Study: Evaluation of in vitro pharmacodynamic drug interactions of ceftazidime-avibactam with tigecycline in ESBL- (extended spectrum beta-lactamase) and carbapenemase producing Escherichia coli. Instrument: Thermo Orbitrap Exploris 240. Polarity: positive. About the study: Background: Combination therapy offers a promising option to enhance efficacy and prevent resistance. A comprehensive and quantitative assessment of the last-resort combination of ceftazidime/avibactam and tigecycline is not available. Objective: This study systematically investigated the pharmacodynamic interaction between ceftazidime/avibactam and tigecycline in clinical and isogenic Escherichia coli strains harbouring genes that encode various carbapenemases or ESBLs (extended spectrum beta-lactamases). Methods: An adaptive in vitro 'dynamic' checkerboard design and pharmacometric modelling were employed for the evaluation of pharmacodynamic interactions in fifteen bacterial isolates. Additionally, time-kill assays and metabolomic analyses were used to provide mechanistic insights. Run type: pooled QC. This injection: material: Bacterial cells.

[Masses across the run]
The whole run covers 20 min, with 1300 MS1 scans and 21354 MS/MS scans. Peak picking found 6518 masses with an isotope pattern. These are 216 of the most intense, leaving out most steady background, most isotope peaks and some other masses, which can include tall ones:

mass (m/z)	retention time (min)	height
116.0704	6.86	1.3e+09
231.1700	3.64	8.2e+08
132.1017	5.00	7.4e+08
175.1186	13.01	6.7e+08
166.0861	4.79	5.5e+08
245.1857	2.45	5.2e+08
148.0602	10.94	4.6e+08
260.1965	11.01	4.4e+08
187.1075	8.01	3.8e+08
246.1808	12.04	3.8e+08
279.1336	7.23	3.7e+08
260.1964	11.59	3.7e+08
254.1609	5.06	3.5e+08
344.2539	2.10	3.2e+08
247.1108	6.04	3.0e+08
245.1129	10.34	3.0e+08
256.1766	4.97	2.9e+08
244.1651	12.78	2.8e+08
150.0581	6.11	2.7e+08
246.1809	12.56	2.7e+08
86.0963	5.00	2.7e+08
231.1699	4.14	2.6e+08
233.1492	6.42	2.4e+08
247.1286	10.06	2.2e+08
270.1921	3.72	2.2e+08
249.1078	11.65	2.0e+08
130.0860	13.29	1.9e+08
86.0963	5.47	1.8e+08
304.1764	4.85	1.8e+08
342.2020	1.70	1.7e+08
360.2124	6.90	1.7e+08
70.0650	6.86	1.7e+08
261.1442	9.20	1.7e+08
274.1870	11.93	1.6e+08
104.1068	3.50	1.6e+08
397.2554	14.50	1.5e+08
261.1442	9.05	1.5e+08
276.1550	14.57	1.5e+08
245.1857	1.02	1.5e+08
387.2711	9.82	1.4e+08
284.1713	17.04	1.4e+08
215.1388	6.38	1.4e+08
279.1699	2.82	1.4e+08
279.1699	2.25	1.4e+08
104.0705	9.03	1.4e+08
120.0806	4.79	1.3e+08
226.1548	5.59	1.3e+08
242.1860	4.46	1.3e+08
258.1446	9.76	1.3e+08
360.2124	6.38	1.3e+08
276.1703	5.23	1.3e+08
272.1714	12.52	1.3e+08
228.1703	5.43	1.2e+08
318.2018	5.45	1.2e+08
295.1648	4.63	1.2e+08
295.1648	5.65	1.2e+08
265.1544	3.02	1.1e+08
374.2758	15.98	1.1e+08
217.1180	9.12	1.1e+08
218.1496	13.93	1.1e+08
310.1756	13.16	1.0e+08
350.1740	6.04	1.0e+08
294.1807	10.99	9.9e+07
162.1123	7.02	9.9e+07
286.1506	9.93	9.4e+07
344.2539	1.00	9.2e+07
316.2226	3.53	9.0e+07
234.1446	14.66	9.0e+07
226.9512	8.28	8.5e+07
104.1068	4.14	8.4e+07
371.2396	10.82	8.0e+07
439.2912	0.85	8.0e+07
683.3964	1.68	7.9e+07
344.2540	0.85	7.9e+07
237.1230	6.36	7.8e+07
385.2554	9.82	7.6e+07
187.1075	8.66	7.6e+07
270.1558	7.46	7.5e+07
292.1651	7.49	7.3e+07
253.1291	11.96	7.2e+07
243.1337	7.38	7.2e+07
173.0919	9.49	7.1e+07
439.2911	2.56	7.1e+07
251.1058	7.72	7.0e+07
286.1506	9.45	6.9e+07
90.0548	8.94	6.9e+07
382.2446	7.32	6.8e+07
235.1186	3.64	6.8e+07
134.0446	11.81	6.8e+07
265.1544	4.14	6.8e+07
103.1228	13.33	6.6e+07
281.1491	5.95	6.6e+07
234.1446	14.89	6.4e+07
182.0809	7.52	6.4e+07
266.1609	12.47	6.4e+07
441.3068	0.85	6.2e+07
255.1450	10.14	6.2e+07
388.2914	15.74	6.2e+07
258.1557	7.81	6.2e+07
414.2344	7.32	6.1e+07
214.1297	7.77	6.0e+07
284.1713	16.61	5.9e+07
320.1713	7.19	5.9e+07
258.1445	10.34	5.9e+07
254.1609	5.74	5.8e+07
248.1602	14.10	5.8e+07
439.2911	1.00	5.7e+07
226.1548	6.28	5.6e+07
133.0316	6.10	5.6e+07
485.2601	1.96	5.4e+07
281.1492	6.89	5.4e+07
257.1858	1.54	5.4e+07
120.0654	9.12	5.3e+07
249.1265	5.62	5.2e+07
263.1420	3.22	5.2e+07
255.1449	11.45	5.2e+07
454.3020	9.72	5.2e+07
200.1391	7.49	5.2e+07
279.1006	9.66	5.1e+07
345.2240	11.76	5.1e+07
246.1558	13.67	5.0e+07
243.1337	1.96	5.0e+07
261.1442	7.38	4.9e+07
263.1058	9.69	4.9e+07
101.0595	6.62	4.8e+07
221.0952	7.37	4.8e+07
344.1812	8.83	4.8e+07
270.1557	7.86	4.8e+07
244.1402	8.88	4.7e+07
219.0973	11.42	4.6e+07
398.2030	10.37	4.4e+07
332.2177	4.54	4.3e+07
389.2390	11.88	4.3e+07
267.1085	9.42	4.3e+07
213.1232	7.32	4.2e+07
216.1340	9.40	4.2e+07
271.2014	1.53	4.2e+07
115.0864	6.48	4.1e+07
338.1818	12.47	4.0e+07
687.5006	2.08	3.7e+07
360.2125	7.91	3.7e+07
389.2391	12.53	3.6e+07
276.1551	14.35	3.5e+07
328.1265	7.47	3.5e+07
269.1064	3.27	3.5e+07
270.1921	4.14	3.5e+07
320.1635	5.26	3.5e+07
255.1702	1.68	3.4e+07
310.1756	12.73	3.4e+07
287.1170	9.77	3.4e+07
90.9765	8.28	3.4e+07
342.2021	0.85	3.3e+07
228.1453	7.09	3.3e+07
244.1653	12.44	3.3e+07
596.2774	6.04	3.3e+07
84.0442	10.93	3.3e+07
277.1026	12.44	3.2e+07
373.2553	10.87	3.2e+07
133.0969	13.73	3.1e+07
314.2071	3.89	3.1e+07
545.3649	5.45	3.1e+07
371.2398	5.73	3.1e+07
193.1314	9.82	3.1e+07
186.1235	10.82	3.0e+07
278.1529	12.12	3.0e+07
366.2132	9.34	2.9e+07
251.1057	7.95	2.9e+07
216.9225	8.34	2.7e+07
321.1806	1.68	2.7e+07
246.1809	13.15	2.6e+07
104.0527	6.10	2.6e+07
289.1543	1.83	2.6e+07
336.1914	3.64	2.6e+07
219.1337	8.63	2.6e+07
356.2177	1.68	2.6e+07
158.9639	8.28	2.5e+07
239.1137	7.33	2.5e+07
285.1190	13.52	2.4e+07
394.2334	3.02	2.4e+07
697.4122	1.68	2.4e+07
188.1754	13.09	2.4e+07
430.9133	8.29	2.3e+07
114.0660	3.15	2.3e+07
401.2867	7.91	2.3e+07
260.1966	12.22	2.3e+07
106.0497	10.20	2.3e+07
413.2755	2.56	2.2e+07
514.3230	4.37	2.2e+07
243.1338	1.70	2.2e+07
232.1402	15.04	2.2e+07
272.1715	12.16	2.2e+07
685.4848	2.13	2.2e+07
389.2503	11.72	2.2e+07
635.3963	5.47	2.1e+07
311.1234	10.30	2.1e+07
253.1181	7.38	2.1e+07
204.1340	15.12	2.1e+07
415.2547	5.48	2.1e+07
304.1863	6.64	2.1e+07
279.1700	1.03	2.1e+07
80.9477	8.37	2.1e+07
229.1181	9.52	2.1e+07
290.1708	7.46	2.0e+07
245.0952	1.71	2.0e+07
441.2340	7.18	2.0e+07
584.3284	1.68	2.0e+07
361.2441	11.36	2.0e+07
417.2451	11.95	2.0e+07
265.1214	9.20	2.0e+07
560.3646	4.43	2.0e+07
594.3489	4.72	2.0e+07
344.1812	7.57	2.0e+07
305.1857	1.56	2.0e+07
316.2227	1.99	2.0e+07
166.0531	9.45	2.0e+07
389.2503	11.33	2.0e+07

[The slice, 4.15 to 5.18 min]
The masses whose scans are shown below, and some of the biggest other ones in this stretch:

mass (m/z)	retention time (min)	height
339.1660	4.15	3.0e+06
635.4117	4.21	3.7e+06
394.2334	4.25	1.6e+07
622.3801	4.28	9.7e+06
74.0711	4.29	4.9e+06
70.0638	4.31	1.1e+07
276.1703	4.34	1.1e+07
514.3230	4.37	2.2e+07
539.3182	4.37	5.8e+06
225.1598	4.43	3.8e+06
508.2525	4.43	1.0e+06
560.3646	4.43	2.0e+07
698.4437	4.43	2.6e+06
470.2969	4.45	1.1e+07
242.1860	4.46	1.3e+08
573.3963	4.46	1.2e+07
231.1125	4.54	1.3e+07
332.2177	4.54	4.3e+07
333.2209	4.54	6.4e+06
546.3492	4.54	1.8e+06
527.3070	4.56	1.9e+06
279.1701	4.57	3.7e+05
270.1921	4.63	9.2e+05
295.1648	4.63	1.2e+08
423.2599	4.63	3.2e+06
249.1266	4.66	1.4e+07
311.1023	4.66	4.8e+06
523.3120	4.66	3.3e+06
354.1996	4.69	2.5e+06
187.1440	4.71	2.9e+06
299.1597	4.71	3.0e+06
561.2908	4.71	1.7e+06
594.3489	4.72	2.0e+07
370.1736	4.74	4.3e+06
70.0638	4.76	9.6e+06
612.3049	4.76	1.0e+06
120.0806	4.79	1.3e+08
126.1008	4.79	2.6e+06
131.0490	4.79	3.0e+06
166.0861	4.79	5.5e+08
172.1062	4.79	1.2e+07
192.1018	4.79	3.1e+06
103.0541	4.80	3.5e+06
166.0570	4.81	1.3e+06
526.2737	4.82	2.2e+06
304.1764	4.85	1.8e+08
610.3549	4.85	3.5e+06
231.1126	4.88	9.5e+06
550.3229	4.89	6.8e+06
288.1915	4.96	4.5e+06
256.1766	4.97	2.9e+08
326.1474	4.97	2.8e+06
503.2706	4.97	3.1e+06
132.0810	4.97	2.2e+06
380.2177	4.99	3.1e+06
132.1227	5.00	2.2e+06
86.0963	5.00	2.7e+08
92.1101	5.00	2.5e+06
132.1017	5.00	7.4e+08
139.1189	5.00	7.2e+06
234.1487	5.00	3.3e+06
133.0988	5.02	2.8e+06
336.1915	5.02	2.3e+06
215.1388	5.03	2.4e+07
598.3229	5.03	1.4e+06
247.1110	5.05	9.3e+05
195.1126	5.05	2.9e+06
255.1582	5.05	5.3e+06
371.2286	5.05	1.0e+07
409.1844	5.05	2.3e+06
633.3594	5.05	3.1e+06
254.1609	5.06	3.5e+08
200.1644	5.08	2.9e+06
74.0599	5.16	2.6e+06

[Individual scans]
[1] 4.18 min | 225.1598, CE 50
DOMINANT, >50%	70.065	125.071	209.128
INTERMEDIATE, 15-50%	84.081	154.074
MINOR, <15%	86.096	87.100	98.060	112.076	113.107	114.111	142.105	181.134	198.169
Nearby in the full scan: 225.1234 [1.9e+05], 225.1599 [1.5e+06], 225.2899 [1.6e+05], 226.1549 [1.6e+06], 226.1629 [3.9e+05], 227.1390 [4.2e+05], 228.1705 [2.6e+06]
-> C12H21N2O2+; most likely C12H20N2O2 as [M+H]+. No structure assigned. (p = 0.80).
Possible structures for C12H20N2O2 [M+H]+ (probability):
  CCC(C)CC1NC(=O)C2CCCN2C1=O, p=0.35
  CC(C)CC1NC(=O)C2CCCCN2C1=O, p=0.15
  Prolyldiketopiperazine B, CC(C)CCC1NC(=O)C2CCCN2C1=O, p=0.04
  something else, p=0.46
Peak assignments:
  70.065 = C4H8N+
  84.081 = C5H10N+
  86.096 = C5H12N+
  98.060 = C5H8NO+
  112.076 = C6H10NO+
  113.107 = C6H13N2+
  125.071 = C6H9N2O+
  154.074 = C7H10N2O2+•
  181.134 = C10H17N2O+
  209.128 = C11H17N2O2+

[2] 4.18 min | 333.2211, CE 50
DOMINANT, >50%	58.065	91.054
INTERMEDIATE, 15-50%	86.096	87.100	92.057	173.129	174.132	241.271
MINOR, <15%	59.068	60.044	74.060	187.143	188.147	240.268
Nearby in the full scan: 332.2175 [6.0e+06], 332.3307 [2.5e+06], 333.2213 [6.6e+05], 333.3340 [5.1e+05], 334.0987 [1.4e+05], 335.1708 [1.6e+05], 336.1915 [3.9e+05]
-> C15H30N3O5+; most likely C15H29N3O5 as [M+H]+. No structure assigned. (p = 0.93) Likely class: Carboxylic acids and derivatives. The selected precursor is its M+1 isotope peak.

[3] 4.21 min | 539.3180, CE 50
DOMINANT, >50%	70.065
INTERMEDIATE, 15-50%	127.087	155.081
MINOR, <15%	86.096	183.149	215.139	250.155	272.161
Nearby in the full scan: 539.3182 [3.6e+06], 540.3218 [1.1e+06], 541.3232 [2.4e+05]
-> Tentatively CCC(C)C(NC(=O)C1CCCN1C(=O)CN)C(=O)NCC(=O)N1CCCC1C(=O)NC(C(=O)O)C(C)C or a related isomer (C25H42N6O7, [M+H]+). (p = 0.52). Likely class: Polypeptides.
Possible structures for C25H42N6O7 [M+H]+ (probability):
  CCC(C)C(NC(=O)C1CCCN1C(=O)CN)C(=O)NCC(=O)N1CCCC1C(=O)NC(C(=O)O)C(C)C, p=0.24
  CC(C)CC(NC(=O)C1CCCN1C(=O)CN)C(=O)NCC(=O)N1CCCC1C(=O)NC(C(=O)O)C(C)C (in silico), p=0.05
  something else, p=0.71
Peak assignments:
  70.065 = C4H8N+
  86.096 = C5H12N+
  127.087 = C6H11N2O+
  155.081 = C7H11N2O2+
  183.149 = C10H19N2O+
  215.139 = C10H19N2O3+
  272.161 = C12H22N3O4+

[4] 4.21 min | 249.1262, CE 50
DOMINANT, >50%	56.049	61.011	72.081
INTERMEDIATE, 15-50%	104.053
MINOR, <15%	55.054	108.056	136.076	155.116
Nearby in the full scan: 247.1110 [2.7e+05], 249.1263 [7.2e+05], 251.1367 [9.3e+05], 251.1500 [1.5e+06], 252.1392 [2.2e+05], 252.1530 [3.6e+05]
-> Tentatively met-val, CSCCC(N)C(=O)NC(C(=O)O)C(C)C or a related isomer (C10H20N2O3S, [M+H]+). (p = 0.62).
Peak assignments:
  55.054 = C4H7+
  56.049 = C3H6N+
  61.011 = C2H5S+
  72.081 = C4H10N+
  104.053 = C4H10NS+
  136.076 = C8H10NO+

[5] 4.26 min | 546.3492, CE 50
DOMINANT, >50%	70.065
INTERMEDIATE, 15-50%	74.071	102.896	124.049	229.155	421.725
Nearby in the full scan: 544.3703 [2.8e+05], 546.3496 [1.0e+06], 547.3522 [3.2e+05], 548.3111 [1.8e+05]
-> By mass alone: 74.071 C2H8N3+, 70.065 C4H8N+.

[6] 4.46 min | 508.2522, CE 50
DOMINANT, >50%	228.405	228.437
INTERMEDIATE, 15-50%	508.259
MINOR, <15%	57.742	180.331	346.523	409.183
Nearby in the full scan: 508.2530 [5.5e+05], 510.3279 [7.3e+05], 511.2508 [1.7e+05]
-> Composition C22H39KN5O6+; not identified further. This ion alone may not settle the call. Some main peaks are unassigned, so the spectrum may be mixed.

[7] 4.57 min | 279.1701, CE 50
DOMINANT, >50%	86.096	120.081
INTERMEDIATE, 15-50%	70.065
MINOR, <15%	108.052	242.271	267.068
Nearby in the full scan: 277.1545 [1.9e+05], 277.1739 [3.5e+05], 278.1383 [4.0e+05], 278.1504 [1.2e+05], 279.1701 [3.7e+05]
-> Tentatively H-Leu-Phe-OH, CC(C)CC(N)C(=O)NC(Cc1ccccc1)C(=O)O or a related isomer (C15H22N2O3, [M+H]+). (p = 0.67).
Possible structures for C15H22N2O3 [M+H]+ (probability):
  H-Leu-Phe-OH, CC(C)CC(N)C(=O)NC(Cc1ccccc1)C(=O)O, p=0.19
  Phenylalanylisoleucine, CCC(C)C(NC(=O)C(N)Cc1ccccc1)C(=O)O, p=0.11
  H-Ile-Phe, CCC(C)C(N)C(=O)NC(Cc1ccccc1)C(=O)O, p=0.08
  H-Phe-Leu-OH, CC(C)CC(NC(=O)C(N)Cc1ccccc1)C(=O)O, p=0.03
  something else, p=0.59
Peak assignments:
  70.065 = C4H8N+
  86.096 = C5H12N+
  120.081 = C8H10N+

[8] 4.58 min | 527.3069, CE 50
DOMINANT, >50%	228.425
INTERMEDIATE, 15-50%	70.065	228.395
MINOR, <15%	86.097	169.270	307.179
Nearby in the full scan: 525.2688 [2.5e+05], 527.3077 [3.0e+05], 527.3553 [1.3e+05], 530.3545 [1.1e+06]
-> Best ion formula, uncertain: C25H43N4O8+. A better scan would help confirm this. Some main peaks are unassigned, so the spectrum may be mixed.

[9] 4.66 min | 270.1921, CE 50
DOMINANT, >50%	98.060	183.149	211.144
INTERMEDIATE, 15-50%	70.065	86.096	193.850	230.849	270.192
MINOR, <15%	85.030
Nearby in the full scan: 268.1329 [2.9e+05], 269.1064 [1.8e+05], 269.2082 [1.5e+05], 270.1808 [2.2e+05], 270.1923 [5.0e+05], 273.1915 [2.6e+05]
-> Tentatively cyclo(L-Leu-Arg), CC(C)CC1NC(=O)C(CCCNC(=N)N)NC1=O or a related isomer (C12H23N5O2, [M+H]+). (p = 0.52).
Possible structures for C12H23N5O2 [M+H]+ (probability):
  cyclo(L-Leu-Arg), CC(C)CC1NC(=O)C(CCCNC(=N)N)NC1=O, p=0.44
  CCC(C)C1NC(=O)C(CCCNC(=N)N)NC1=O (in silico), p=0.07
  something else, p=0.49
Peak assignments:
  70.065 = C4H8N+
  86.096 = C5H12N+
  98.060 = C5H8NO+
  183.149 = C10H19N2O+
  211.144 = C11H19N2O2+
  270.192 = precursor

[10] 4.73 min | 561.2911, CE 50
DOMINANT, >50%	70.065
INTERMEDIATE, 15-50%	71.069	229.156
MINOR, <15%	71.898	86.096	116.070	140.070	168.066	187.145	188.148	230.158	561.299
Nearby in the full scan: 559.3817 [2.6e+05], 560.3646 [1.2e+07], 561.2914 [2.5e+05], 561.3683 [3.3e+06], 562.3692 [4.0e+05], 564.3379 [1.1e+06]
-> By mass alone: 140.070 C7H10NO2+, 116.070 C5H10NO2+, 86.096 C5H12N+, 70.065 C4H8N+. The spectrum may be mixed.

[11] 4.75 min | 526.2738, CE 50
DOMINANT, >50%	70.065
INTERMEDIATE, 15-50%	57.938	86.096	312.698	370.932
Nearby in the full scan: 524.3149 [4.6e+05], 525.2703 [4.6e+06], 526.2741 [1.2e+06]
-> Best ion formula, uncertain: C28H37N4O6+. The selected precursor is its M+1 isotope peak. (p = 0.69)

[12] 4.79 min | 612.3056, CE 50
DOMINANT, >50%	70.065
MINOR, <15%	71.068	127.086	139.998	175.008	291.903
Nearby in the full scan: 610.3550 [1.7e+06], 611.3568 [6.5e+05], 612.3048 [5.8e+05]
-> By mass alone: 127.086 C6H11N2O+, 70.065 C4H8N+.

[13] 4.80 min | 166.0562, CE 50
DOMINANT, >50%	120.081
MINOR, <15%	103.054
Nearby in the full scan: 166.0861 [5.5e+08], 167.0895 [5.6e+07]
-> By mass alone: 120.081 C8H10N+, 103.054 C8H7+. The spectrum may be mixed.

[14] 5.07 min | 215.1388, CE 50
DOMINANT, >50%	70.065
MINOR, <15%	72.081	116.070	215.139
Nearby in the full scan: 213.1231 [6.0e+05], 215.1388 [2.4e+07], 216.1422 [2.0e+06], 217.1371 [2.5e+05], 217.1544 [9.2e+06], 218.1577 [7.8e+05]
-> Likely H-Pro-Val-OH, CC(C)C(NC(=O)C1CCCN1)C(=O)O or a close isomer (C10H18N2O3, [M+H]+). (p = 0.78). Likely class: Carboxylic acids and derivatives.
Peak assignments:
  70.065 = C4H8N+
  72.081 = C4H10N+
  116.070 = C5H10NO2+
  215.139 = precursor

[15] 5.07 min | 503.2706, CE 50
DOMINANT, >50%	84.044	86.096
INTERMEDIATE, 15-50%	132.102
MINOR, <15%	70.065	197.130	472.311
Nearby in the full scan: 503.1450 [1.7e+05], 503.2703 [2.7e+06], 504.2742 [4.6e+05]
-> Best ion formula, uncertain: C22H39N4O9+. (p = 0.74).
Peak assignments:
  70.065 = C4H8N+
  84.044 = C4H6NO+
  86.096 = C5H12N+
  132.102 = C6H14NO2+

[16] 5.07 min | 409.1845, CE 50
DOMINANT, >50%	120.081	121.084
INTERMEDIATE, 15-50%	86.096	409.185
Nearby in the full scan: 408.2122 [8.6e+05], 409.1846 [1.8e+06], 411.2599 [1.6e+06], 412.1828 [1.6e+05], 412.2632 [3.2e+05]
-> C17H30KN4O5+; most likely C17H30N4O5 as [M+K]+. No structure assigned. This ion alone may not settle the call. (p = 0.89).
Peak assignments:
  86.096 = C5H12N+
  120.081 = C8H10N+
  409.185 = precursor

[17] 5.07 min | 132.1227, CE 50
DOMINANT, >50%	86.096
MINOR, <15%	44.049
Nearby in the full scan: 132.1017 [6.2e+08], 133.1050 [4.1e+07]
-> No confident match or formula. The spectrum may be mixed.

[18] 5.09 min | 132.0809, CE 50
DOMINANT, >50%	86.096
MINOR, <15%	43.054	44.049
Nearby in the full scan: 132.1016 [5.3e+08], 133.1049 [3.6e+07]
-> Best ion formula, uncertain: C9H10N+. May be an in-source fragment. Some main peaks are unassigned, so the spectrum may be mixed. The spectrum may be mixed.

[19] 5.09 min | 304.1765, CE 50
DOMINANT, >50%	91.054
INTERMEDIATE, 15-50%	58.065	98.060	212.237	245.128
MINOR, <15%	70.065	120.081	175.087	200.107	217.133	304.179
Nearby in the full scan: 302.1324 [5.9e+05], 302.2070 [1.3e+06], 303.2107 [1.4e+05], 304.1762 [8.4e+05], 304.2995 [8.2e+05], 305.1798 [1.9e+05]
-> Likely N=C(N)NCCCC1NC(=O)C(Cc2ccccc2)NC1=O or a close isomer (C15H21N5O2, [M+H]+). (p = 0.76).
Peak assignments:
  58.065 = C3H8N+
  70.065 = C4H8N+
  91.054 = C7H7+
  98.060 = C5H8NO+
  120.081 = C8H10N+
  200.107 = C13H14NO+
  217.133 = C13H17N2O+
  245.128 = C14H17N2O2+
  304.179 = precursor

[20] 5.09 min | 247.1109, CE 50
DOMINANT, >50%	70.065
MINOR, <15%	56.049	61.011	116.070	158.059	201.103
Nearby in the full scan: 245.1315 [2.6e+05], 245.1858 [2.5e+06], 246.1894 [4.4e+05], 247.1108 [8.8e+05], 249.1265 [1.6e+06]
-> Likely Methionylproline, CSCCC(N)C(=O)N1CCCC1C(=O)O or a close isomer (C10H18N2O3S, [M+H]+). (p = 0.73).
Peak assignments:
  56.049 = C3H6N+
  61.011 = C2H5S+
  70.065 = C4H8N+
  116.070 = C5H10NO2+

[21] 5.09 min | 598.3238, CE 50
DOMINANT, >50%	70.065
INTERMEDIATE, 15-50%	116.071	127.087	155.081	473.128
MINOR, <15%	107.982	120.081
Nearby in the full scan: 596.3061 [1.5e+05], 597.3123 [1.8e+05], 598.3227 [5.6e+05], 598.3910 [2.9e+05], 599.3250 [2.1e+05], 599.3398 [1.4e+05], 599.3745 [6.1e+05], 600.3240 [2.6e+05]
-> By mass alone: 120.081 C8H10N+, 70.065 C4H8N+.

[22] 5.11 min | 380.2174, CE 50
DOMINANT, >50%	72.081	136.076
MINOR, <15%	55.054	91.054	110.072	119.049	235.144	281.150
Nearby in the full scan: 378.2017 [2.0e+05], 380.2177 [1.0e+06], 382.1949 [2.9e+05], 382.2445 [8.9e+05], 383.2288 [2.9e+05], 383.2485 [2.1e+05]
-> C19H30N3O5+; most likely C19H29N3O5 as [M+H]+. No structure assigned. (p = 1.00).
Possible structures for C19H29N3O5 [M+H]+ (probability):
  Val-tyr-val, CC(C)C(N)C(=O)NC(Cc1ccc(O)cc1)C(=O)NC(C(=O)O)C(C)C, p=0.23
  Tyr-Val-Val, CC(C)C(NC(=O)C(NC(=O)C(N)Cc1ccc(O)cc1)C(C)C)C(=O)O, p=0.07
  something else, p=0.70
Peak assignments:
  55.054 = C4H7+
  72.081 = C4H10N+
  91.054 = C7H7+
  110.072 = C5H8N3+
  119.049 = C8H7O+
  136.076 = C8H10NO+
  235.144 = C13H19N2O2+
  281.150 = C14H21N2O4+

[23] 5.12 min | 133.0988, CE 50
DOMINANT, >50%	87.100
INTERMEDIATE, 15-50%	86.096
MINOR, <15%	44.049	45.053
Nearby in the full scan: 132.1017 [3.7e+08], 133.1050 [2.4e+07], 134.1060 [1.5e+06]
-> By mass alone: 86.096 C5H12N+, 44.049 C2H6N+. The spectrum may be mixed.

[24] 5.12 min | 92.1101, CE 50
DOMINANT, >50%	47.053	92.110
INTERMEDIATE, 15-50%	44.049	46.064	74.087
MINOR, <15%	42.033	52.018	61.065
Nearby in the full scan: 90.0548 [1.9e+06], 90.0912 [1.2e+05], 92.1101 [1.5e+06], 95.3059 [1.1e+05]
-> Losses from the precursor: C2H7N to 47.053.

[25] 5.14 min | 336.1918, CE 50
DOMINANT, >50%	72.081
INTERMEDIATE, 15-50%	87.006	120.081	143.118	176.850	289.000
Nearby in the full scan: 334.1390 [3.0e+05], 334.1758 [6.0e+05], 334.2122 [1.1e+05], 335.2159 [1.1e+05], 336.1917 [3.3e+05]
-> C17H26N3O4+; most likely C17H25N3O4 as [M+H]+. No structure assigned. (p = 0.96).
Possible structures for C17H25N3O4 [M+H]+ (probability):
  Ala-Val-Phe, CC(N)C(=O)NC(C(=O)NC(Cc1ccccc1)C(=O)O)C(C)C, p=0.24
  Val-Ala-Phe, CC(NC(=O)C(N)C(C)C)C(=O)NC(Cc1ccccc1)C(=O)O, p=0.22
  something else, p=0.54
Peak assignments:
  72.081 = C4H10N+
  120.081 = C8H10N+
  143.118 = C7H15N2O+

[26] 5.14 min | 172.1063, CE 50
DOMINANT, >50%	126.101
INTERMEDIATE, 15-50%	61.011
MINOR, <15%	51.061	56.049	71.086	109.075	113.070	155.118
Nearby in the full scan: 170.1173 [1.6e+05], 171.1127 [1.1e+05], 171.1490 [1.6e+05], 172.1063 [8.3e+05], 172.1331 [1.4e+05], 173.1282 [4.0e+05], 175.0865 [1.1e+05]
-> Losses from the precursor: CH2O2 to 126.101. By mass alone: 56.049 C3H6N+.

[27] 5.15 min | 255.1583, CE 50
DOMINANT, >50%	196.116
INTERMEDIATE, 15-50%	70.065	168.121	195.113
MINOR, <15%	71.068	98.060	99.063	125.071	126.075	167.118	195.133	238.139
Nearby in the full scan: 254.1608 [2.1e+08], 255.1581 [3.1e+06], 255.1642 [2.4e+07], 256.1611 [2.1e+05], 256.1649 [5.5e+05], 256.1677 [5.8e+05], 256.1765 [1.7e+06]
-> By mass alone: 70.065 C4H8N+. The spectrum may be mixed.

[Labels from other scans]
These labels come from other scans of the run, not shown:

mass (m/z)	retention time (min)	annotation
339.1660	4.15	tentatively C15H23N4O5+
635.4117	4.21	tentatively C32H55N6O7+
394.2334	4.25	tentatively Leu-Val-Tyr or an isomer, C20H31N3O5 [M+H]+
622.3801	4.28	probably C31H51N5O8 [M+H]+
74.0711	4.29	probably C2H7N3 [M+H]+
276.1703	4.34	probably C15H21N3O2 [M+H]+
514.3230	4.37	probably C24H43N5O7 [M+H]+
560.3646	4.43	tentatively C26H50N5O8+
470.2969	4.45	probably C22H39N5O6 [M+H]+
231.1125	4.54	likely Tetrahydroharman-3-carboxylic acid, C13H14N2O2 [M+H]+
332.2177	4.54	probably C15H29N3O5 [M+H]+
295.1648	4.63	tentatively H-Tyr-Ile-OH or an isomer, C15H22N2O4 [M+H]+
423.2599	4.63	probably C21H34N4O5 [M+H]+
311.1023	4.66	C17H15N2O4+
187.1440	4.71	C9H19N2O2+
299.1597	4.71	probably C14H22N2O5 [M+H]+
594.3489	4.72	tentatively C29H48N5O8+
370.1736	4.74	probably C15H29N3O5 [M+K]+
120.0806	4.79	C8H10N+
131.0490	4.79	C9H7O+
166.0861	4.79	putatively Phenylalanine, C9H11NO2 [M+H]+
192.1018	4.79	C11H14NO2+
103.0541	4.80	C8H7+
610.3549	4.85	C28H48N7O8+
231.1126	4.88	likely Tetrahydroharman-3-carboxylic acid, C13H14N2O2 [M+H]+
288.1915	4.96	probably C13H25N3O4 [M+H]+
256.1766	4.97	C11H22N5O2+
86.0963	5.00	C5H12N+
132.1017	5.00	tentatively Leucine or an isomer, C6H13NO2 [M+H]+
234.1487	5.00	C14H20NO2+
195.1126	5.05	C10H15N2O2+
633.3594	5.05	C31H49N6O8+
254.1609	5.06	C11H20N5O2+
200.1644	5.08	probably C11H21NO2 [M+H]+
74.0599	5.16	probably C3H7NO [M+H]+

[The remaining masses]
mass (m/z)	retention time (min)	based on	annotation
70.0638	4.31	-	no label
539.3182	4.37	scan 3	tentatively CCC(C)C(NC(=O)C1CCCN1C(=O)CN)C(=O)NCC(=O)N1CCCC1C(=O)NC(C(=O)O)C(C)C or an isomer, C25H42N6O7 [M+H]+
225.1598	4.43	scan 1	probably C12H20N2O2 [M+H]+
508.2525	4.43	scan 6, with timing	probably [M+K]+ of the molecule that gives 470.2969 (C22H39N5O6)
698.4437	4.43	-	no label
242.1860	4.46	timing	probably [M+NH4]+ of the molecule that gives 225.1598 (C12H20N2O2)
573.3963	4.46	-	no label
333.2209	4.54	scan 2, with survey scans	probably an isotope peak of 332.2177
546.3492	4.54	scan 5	no label
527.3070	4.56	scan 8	tentatively C25H43N4O8+ (the spectrum may be mixed)
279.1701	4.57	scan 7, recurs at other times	tentatively H-Leu-Phe-OH or an isomer, C15H22N2O3 [M+H]+ (perhaps background, or a peak's tail)
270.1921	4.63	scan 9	tentatively cyclo(L-Leu-Arg) or an isomer, C12H23N5O2 [M+H]+
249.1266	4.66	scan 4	tentatively met-val or an isomer, C10H20N2O3S [M+H]+
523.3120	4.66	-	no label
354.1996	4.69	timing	probably [M+Na]+ of the molecule that gives 370.1736 (C15H29N3O5)
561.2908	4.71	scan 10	no label
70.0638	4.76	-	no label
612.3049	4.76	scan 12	no label
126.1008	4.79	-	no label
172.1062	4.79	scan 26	no label
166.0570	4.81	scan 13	no label
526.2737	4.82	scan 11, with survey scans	probably an isotope peak of 525.2703
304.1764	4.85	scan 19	likely N=C(N)NCCCC1NC(=O)C(Cc2ccccc2)NC1=O or an isomer, C15H21N5O2 [M+H]+
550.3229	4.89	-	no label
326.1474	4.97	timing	probably [M+K]+ of the molecule that gives 288.1915 (C13H25N3O4)
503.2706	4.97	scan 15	tentatively C22H39N4O9+
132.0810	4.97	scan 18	tentatively C9H10N+ (the spectrum may be mixed)
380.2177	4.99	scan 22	probably C19H29N3O5 [M+H]+
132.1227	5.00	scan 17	no label
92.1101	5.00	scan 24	no label
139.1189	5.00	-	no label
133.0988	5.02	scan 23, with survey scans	probably an isotope peak of 132.1017
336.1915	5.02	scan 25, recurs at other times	probably C17H25N3O4 [M+H]+ (perhaps background, or a peak's tail)
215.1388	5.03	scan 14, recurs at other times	likely H-Pro-Val-OH or an isomer, C10H18N2O3 [M+H]+ (perhaps background, or a peak's tail)
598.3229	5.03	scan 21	no label
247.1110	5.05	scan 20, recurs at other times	likely Methionylproline or an isomer, C10H18N2O3S [M+H]+ (perhaps background, or a peak's tail)
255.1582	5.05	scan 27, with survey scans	probably an isotope peak of 254.1609
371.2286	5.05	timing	probably [M+H]+ of the molecule that gives 409.1844 (C17H30N4O5)
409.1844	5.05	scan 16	probably C17H30N4O5 [M+K]+

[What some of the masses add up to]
- At 4.43 min, 2 masses probably come from one molecule, C12H20N2O2: 225.1598 [M+H]+ and 242.1860 [M+NH4]+.
- At 4.45 min, 2 masses probably come from one molecule, C22H39N5O6: 470.2969 [M+H]+ and 508.2525 [M+K]+.
- At 4.74 min, 2 masses probably come from one molecule, C15H29N3O5: 370.1736 [M+K]+ and 354.1996 [M+Na]+.
- At 4.96 min, 2 masses probably come from one molecule, C13H25N3O4: 288.1915 [M+H]+ and 326.1474 [M+K]+.
- At 5.05 min, 2 masses probably come from one molecule, C17H30N4O5: 409.1844 [M+K]+ and 371.2286 [M+H]+.